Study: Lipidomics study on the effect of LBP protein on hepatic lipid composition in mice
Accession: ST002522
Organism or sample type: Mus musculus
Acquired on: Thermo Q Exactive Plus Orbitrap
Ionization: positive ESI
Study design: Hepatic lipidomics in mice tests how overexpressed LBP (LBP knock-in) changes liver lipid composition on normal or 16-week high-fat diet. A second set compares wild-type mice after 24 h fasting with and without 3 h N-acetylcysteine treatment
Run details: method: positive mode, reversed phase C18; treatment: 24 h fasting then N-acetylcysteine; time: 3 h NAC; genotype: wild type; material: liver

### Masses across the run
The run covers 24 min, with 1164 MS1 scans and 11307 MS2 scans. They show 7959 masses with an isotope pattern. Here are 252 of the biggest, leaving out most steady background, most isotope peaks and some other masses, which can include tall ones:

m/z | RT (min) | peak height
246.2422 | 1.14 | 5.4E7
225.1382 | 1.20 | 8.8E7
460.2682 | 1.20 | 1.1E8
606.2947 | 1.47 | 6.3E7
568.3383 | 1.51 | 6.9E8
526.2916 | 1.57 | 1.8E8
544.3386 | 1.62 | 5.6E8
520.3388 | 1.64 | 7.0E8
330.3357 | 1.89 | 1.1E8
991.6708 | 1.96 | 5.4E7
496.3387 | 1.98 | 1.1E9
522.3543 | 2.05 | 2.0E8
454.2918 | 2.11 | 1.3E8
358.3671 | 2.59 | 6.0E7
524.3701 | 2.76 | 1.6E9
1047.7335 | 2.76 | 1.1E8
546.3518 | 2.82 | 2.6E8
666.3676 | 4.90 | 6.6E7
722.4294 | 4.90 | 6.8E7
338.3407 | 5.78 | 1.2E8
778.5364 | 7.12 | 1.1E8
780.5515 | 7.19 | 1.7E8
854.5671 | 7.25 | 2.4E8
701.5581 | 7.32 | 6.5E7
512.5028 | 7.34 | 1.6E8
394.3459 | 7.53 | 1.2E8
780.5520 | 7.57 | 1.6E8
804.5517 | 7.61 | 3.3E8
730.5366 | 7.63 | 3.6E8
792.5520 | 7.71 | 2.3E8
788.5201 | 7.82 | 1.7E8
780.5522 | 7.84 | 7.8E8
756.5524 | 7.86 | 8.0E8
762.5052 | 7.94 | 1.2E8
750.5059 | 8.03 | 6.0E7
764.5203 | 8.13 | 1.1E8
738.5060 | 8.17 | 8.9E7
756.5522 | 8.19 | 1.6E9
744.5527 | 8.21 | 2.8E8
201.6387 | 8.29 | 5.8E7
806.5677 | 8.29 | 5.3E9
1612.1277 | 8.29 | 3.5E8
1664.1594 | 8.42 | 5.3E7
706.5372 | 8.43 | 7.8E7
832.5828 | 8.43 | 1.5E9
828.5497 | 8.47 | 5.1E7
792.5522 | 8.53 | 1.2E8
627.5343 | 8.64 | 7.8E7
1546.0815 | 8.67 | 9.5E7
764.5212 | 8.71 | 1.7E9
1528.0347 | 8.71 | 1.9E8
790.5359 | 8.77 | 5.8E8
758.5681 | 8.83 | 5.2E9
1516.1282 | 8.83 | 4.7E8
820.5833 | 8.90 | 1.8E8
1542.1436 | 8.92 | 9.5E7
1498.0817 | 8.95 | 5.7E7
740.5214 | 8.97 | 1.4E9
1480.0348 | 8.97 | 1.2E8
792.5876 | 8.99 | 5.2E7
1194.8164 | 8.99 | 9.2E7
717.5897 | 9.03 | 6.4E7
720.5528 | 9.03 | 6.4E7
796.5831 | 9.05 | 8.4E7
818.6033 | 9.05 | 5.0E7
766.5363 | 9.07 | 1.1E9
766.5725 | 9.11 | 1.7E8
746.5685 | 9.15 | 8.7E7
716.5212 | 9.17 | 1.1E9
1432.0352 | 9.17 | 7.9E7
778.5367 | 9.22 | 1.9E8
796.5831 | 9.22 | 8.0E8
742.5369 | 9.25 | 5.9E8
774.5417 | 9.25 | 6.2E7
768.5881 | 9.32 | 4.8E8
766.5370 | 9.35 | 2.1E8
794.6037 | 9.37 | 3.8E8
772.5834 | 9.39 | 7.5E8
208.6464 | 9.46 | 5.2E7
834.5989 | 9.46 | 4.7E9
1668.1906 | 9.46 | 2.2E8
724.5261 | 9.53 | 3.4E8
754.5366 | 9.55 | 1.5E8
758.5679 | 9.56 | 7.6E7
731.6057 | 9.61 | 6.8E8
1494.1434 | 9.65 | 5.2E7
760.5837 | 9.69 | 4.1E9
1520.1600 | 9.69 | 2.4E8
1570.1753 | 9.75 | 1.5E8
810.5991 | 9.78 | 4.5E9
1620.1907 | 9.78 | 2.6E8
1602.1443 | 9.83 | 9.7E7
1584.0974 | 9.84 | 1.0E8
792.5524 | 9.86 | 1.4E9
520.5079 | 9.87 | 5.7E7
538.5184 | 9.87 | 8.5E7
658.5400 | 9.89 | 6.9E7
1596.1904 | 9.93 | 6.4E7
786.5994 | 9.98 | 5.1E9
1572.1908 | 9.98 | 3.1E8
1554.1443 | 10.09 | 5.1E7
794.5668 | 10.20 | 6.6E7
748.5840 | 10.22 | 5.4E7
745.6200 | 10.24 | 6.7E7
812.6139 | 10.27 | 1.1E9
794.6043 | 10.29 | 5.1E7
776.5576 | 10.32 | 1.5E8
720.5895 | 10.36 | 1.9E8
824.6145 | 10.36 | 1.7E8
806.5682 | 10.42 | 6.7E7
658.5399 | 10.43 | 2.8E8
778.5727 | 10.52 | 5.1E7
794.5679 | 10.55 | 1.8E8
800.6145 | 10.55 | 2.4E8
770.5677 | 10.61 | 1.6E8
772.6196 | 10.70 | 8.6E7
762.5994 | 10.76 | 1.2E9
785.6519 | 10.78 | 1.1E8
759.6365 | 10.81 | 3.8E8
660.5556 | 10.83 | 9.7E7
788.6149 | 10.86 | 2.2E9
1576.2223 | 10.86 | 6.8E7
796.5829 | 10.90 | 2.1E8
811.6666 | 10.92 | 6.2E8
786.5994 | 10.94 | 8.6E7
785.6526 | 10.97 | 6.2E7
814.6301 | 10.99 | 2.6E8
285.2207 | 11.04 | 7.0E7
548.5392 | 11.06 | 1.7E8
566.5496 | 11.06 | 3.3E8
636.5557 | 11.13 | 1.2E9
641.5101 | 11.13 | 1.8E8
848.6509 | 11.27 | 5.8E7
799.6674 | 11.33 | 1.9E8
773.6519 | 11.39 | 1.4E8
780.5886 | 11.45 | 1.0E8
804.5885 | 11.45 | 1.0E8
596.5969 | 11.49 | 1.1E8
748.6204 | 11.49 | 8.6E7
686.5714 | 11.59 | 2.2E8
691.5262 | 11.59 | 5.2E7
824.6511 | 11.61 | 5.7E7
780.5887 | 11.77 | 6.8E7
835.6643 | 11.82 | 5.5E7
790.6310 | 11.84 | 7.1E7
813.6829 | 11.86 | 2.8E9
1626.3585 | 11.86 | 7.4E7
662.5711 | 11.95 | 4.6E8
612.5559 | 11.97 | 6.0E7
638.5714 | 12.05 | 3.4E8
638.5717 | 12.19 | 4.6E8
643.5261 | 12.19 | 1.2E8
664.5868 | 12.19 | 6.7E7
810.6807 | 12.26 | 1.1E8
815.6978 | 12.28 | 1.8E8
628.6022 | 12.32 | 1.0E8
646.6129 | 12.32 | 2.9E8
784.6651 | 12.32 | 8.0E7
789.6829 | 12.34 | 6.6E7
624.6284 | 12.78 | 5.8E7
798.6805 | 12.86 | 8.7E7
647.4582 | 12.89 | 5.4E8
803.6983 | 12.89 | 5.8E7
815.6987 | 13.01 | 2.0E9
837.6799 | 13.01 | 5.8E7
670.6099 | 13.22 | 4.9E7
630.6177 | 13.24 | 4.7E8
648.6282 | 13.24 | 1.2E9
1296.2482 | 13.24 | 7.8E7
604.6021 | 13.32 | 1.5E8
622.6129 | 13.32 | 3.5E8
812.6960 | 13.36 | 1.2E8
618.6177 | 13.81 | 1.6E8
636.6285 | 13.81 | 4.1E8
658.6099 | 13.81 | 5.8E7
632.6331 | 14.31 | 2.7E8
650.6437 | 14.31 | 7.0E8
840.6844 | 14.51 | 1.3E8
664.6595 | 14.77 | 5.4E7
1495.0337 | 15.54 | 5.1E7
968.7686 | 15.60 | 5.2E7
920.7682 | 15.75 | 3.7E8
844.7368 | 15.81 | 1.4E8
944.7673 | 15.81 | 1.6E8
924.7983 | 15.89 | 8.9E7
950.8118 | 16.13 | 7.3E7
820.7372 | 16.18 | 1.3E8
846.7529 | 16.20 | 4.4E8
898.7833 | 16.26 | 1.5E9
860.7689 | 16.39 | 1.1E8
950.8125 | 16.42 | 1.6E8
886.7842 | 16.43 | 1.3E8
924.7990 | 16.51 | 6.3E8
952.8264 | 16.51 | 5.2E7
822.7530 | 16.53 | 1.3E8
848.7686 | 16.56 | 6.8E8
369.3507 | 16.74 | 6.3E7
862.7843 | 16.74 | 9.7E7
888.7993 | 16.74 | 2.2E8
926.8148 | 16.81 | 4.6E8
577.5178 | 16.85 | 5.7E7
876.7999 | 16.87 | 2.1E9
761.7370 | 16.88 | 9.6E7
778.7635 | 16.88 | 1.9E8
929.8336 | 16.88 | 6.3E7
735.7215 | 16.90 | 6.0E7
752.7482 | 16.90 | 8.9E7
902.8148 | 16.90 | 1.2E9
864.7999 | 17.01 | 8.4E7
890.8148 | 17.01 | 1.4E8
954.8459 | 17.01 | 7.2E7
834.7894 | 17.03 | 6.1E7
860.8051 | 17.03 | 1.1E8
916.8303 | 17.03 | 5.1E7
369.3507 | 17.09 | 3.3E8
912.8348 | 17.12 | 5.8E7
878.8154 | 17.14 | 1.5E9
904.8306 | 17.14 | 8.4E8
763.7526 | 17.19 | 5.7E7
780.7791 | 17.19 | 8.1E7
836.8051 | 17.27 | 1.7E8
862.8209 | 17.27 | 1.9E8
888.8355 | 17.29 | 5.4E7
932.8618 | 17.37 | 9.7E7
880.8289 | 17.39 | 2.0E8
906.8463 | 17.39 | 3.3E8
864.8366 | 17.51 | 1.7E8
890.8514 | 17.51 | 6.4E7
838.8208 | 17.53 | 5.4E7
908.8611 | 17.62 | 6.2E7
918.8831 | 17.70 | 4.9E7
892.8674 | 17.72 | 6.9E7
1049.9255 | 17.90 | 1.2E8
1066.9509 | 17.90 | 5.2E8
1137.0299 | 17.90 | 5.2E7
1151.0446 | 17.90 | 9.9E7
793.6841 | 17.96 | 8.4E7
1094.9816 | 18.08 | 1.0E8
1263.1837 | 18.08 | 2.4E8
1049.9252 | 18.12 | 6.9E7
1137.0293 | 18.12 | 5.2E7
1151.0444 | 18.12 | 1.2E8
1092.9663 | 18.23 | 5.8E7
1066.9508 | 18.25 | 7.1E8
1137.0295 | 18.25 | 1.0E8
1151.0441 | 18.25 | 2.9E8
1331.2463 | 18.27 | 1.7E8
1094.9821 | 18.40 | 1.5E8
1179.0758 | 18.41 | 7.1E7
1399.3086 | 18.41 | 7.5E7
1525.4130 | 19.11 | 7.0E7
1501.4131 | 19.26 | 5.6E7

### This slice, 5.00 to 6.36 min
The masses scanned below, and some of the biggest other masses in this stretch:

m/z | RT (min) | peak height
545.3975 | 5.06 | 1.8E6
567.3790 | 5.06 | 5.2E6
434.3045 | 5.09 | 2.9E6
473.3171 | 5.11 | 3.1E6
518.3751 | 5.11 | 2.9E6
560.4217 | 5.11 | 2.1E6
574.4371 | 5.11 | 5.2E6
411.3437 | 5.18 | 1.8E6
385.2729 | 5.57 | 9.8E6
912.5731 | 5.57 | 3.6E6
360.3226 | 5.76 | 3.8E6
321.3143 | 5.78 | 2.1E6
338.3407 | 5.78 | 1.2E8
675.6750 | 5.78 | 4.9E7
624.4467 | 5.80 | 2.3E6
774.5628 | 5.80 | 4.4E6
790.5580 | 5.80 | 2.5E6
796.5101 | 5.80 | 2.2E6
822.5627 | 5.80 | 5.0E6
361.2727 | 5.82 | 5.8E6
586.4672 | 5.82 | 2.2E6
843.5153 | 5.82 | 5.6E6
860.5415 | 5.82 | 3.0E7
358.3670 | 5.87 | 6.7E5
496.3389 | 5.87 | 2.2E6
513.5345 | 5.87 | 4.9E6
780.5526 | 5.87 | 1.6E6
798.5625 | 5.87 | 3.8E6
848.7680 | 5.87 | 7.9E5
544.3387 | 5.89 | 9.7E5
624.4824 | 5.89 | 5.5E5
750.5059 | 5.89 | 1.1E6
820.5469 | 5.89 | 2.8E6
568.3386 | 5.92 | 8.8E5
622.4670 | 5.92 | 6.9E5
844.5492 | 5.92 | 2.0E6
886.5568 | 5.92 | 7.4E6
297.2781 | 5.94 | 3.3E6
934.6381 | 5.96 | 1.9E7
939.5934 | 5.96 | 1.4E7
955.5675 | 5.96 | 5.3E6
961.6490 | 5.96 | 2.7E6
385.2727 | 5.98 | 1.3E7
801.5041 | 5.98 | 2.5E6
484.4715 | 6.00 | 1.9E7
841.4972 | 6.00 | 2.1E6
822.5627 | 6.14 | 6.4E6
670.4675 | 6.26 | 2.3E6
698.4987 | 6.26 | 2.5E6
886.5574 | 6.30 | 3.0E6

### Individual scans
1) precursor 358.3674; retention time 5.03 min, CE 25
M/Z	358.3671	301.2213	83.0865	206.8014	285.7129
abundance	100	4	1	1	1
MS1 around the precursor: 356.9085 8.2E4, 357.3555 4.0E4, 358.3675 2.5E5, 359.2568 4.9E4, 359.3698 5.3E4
Tentative composition C22H48NO2+.

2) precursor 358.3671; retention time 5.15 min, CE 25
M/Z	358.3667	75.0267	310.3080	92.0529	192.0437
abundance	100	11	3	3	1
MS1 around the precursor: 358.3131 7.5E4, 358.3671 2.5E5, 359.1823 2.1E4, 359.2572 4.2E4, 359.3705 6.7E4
The ion is C22H48NO2+. This scan alone may not settle the call.

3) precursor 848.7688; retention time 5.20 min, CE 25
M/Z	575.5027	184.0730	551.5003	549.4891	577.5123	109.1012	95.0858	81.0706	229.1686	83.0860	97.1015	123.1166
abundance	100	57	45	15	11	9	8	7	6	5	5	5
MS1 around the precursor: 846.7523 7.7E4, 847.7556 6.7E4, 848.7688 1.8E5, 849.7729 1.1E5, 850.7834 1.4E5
triacylglycerol; TG 50:2; C53H98O6; [M+NH4]+.
Peaks: m/z 81.0706 C6H9+; m/z 83.0860 C6H11+; m/z 95.0858 C7H11+; m/z 97.1015 C7H13+; m/z 109.1012 C8H13+; m/z 123.1166 C9H15+; m/z 549.4891 C35H65O4+; m/z 575.5027 C37H67O4+

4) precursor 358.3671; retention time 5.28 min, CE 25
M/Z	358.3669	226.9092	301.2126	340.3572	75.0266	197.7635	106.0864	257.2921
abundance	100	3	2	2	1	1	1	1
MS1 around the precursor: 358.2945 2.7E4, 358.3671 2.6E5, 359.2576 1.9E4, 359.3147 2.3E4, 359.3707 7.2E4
Tentative composition C22H48NO2+.

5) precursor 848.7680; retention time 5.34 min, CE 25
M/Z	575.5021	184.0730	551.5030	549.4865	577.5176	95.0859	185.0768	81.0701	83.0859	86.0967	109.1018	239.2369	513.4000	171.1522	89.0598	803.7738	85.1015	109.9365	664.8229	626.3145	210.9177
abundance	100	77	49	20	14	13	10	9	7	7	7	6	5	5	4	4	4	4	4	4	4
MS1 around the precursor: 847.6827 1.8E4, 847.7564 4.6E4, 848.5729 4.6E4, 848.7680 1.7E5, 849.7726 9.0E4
Lipid: TG 50:2 (C53H98O6, [M+NH4]+).
Peaks: m/z 81.0701 C6H9+; m/z 83.0859 C6H11+; m/z 85.1015 C6H13+; m/z 95.0859 C7H11+; m/z 109.1018 C8H13+; m/z 239.2369 C16H31O+; m/z 549.4865 C35H65O4+; m/z 551.5030 C35H67O4+; m/z 575.5021 C37H67O4+; m/z 577.5176 C37H69O4+

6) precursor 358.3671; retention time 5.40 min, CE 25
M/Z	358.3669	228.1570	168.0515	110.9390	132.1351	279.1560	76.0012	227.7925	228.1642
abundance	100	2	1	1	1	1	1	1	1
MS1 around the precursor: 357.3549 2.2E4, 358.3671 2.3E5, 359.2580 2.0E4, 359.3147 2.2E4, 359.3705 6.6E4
Tentative composition C22H48NO2+. This scan alone may not settle the call.

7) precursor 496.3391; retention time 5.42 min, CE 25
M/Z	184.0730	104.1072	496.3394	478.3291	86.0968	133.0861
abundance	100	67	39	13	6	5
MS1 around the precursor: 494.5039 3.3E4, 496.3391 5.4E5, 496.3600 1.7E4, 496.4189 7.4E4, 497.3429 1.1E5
Lipid: LPC 16:0 (C24H50NO7P, [M+H]+). Branching and the place of the chain on the backbone are not determined.
Peaks: m/z 86.0968 C5H12N+; m/z 104.1072 C5H14NO+; m/z 184.0730 C5H15NO4P+; m/z 478.3291 C24H49NO6P+ (H2O lost); m/z 496.3394 C24H51NO7P+ (precursor)

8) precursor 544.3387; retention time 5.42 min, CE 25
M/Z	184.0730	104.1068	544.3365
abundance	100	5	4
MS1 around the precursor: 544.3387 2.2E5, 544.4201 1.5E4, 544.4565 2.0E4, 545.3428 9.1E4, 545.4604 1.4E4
[M+H]+ of LPC 20:4, C28H50NO7P (rule-based lipid annotation).
Peaks: m/z 104.1068 C5H14NO+; m/z 184.0730 C5H15NO4P+; m/z 544.3365 C28H51NO7P+ (precursor)

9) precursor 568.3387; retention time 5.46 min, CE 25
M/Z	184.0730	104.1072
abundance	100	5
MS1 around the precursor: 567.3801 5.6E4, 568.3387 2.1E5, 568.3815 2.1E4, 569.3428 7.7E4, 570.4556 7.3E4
Level 3: LPC 22:6 | C30H50NO7P | [M+H]+.
Peaks: m/z 104.1072 C5H14NO+; m/z 184.0730 C5H15NO4P+

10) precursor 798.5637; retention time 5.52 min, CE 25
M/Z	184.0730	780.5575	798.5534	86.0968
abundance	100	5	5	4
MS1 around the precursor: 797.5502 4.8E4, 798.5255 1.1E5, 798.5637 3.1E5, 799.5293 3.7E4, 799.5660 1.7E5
Lipid PC 36:4;O (C44H80NO9P, [M+H]+); chains and positions are not fixed.
Peaks: m/z 86.0968 C5H12N+; m/z 184.0730 C5H15NO4P+; m/z 780.5575 C44H79NO8P+ (H2O lost)

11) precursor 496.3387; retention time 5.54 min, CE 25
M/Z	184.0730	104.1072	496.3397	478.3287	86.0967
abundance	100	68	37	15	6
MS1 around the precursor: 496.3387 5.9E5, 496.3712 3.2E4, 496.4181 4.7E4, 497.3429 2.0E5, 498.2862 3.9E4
LPC 16:0, C24H50NO7P, [M+H]+; lysophosphatidylcholine by its class-specific fragments.
Peaks: m/z 86.0967 C5H12N+; m/z 104.1072 C5H14NO+; m/z 184.0730 C5H15NO4P+; m/z 478.3287 C24H49NO6P+ (H2O lost); m/z 496.3397 C24H51NO7P+ (precursor)

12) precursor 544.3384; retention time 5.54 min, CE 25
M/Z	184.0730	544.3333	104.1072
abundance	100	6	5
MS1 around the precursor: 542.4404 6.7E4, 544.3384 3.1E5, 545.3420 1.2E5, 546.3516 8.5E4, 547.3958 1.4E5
lysophosphatidylcholine; LPC 20:4; C28H50NO7P; [M+H]+.
Peaks: m/z 104.1072 C5H14NO+; m/z 184.0730 C5H15NO4P+

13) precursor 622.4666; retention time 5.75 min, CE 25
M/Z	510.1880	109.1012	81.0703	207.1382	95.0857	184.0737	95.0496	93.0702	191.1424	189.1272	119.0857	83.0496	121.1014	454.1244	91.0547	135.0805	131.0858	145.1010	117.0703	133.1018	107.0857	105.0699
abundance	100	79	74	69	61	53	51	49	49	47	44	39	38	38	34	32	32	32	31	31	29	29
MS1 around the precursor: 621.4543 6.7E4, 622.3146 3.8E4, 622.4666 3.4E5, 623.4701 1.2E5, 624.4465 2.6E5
Fragments with one fitting formula: 145.1010 C11H13+, 133.1018 C10H13+, 131.0858 C10H11+, 121.1014 C9H13+, 119.0857 C9H11+, 117.0703 C9H9+, 109.1012 C8H13+, 107.0857 C8H11+, 105.0699 C8H9+, 95.0857 C7H11+, 95.0496 C6H7O+, 93.0702 C7H9+, 91.0547 C7H7+, 83.0496 C5H7O+, 81.0703 C6H9+.

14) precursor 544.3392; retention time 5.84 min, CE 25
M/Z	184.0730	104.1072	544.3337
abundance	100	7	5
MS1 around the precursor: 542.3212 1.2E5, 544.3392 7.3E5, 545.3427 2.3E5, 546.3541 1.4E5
C28H51NO7P+; most likely C28H50NO7P as [M+H]+. No structure assigned. Class: Glycerophospholipids.
Peaks: m/z 104.1072 C5H14NO+; m/z 184.0730 C5H15NO4P+

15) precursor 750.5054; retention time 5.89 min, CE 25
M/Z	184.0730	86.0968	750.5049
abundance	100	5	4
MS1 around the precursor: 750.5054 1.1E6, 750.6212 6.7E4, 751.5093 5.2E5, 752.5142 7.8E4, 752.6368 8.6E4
C42H73NO8P+; most likely C42H72NO8P as [M+H]+. No structure assigned. Class: Glycerophospholipids.
Peaks: m/z 86.0968 C5H12N+; m/z 184.0730 C5H15NO4P+; m/z 750.5049 C42H73NO8P+ (precursor)

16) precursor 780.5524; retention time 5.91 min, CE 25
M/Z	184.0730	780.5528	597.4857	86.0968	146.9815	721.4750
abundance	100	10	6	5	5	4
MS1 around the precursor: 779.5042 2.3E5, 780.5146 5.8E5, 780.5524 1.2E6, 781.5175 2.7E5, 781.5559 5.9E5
Tentative composition C42H80NNaO8P+. Class: Glycerophospholipids. This ion alone may not settle the call.
Peaks: m/z 86.0968 C5H12N+; m/z 146.9815 C2H5NaO4P+; m/z 780.5528 C42H80NNaO8P+ (precursor)

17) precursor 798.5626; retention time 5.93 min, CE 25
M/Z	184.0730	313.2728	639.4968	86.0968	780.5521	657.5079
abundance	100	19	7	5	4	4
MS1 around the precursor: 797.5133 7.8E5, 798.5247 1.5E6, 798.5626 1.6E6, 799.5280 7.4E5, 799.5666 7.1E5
Lipid PC 36:4;O (C44H80NO9P, [M+H]+); chains and positions are not fixed.
Peaks: m/z 86.0968 C5H12N+; m/z 184.0730 C5H15NO4P+; m/z 313.2728 C19H37O3+; m/z 780.5521 C44H79NO8P+ (H2O lost)

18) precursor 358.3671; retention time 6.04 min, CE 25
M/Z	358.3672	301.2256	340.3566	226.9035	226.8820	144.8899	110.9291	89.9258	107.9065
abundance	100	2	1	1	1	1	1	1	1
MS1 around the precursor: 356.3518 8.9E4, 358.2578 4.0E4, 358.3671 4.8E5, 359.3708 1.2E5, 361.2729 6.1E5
Tentative composition C22H48NO2+.

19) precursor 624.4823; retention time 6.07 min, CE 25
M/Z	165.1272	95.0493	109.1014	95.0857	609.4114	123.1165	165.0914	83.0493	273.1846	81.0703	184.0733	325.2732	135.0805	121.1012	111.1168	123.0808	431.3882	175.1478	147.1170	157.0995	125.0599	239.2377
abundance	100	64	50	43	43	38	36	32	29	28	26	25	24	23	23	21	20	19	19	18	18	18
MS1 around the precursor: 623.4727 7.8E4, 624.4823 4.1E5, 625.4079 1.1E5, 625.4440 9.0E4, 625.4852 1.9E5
Formula candidates: C36H66NO7+ 0.87. Assuming C36H66NO7+: assigned ions: 431.3882 C29H51O2+, 325.2732 C20H37O3+, 273.1846 C18H25O2+, 239.2377 C16H31O+, 175.1478 C13H19+, 165.1272 C11H17O+, 165.0914 C10H13O2+, 147.1170 C11H15+, 135.0805 C9H11O+, 125.0599 C7H9O2+, 123.1165 C9H15+, 123.0808 C8H11O+, 121.1012 C9H13+, 111.1168 C8H15+, 109.1014 C8H13+, 95.0857 C7H11+, 95.0493 C6H7O+, 83.0493 C5H7O+, 81.0703 C6H9+.

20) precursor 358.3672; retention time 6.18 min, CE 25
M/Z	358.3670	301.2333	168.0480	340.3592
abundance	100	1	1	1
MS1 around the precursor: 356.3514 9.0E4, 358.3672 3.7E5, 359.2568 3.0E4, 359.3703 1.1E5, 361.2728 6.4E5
The ion is C22H48NO2+.

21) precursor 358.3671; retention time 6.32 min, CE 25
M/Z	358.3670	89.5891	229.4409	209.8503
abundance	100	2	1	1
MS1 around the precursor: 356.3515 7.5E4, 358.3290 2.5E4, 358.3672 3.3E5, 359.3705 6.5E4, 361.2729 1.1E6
Tentative composition C22H48NO2+. This scan alone may not settle the call.

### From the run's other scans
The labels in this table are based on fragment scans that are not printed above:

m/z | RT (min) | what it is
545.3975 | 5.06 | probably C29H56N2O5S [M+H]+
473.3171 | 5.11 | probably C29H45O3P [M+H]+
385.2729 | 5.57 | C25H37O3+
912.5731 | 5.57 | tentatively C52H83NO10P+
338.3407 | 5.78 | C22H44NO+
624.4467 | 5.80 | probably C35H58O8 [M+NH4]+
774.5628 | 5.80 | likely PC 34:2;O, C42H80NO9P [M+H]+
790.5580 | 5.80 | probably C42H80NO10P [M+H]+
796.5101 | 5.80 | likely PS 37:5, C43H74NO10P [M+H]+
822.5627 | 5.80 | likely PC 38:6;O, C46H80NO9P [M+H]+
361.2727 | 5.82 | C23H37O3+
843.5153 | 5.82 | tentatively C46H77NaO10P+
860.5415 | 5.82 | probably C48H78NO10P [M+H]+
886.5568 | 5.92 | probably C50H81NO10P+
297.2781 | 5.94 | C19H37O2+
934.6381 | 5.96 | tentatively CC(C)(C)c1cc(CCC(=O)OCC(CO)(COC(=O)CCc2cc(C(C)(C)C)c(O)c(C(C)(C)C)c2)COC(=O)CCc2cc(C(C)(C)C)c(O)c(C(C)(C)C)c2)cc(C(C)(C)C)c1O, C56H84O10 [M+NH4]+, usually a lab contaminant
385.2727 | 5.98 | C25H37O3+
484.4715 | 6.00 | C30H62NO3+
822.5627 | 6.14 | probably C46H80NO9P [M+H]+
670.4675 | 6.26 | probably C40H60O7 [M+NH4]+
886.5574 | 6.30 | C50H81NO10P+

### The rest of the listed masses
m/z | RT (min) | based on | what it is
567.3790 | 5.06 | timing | probably [M+Na]+ of the molecule that gives 545.3975 (C29H56N2O5S)
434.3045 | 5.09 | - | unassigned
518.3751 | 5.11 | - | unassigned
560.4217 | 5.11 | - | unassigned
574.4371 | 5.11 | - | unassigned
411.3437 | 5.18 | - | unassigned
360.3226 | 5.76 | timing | probably [M+Na]+ of the molecule that gives 338.3407 (C22H43NO)
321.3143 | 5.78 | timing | probably [M+H-NH3]+ of the molecule that gives 338.3407 (C22H43NO)
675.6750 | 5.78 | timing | probably [2M+H]+ of the molecule that gives 338.3407 (C22H43NO)
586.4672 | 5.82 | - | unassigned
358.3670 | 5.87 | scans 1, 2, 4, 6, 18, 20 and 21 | tentatively C22H48NO2+
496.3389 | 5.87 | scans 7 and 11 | LPC 16:0, C24H50NO7P [M+H]+
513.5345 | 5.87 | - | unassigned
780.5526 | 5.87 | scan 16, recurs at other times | tentatively C42H80NNaO8P+ (perhaps background, or a peak's tail)
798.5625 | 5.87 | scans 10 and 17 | PC 36:4;O, C44H80NO9P [M+H]+
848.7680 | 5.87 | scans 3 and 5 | TG 50:2, C53H98O6 [M+NH4]+
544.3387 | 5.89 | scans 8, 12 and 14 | LPC 20:4, C28H50NO7P [M+H]+
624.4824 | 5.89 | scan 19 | unassigned
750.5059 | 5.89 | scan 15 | probably C42H72NO8P [M+H]+
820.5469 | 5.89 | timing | probably [M+Na]+ of the molecule that gives 798.5625 (PC 36:4;O)
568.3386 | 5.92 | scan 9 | LPC 22:6, C30H50NO7P [M+H]+
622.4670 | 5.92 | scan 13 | unassigned
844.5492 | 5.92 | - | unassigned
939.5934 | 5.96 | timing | probably [M+Na]+ of the molecule that gives 934.6381 (C56H84O10), usually a lab contaminant
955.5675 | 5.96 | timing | probably [M+K]+ of the molecule that gives 934.6381 (C56H84O10), usually a lab contaminant
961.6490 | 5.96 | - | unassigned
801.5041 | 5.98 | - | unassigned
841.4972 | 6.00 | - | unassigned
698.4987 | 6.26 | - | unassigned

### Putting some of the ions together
- At 5.06 min, 2 masses probably come from one molecule, C29H56N2O5S: 545.3975 [M+H]+ and 567.3790 [M+Na]+.
- At 5.78 min, 4 masses probably come from one molecule, C22H43NO: 338.3407 [M+H]+, 360.3226 [M+Na]+, 675.6750 [2M+H]+ and 321.3143 [M+H-NH3]+.
- At 5.87 min, 2 masses probably come from one molecule, PC 36:4;O (C44H80NO9P): 798.5625 [M+H]+ and 820.5469 [M+Na]+.
- At 5.96 min, 3 masses probably come from one molecule, tentatively CC(C)(C)c1cc(CCC(=O)OCC(CO)(COC(=O)CCc2cc(C(C)(C)C)c(O)c(C(C)(C)C)c2)COC(=O)CCc2cc(C(C)(C)C)c(O)c(C(C)(C)C)c2)cc(C(C)(C)C)c1O (C56H84O10), usually a lab contaminant: 934.6381 [M+NH4]+, 939.5934 [M+Na]+ and 955.5675 [M+K]+.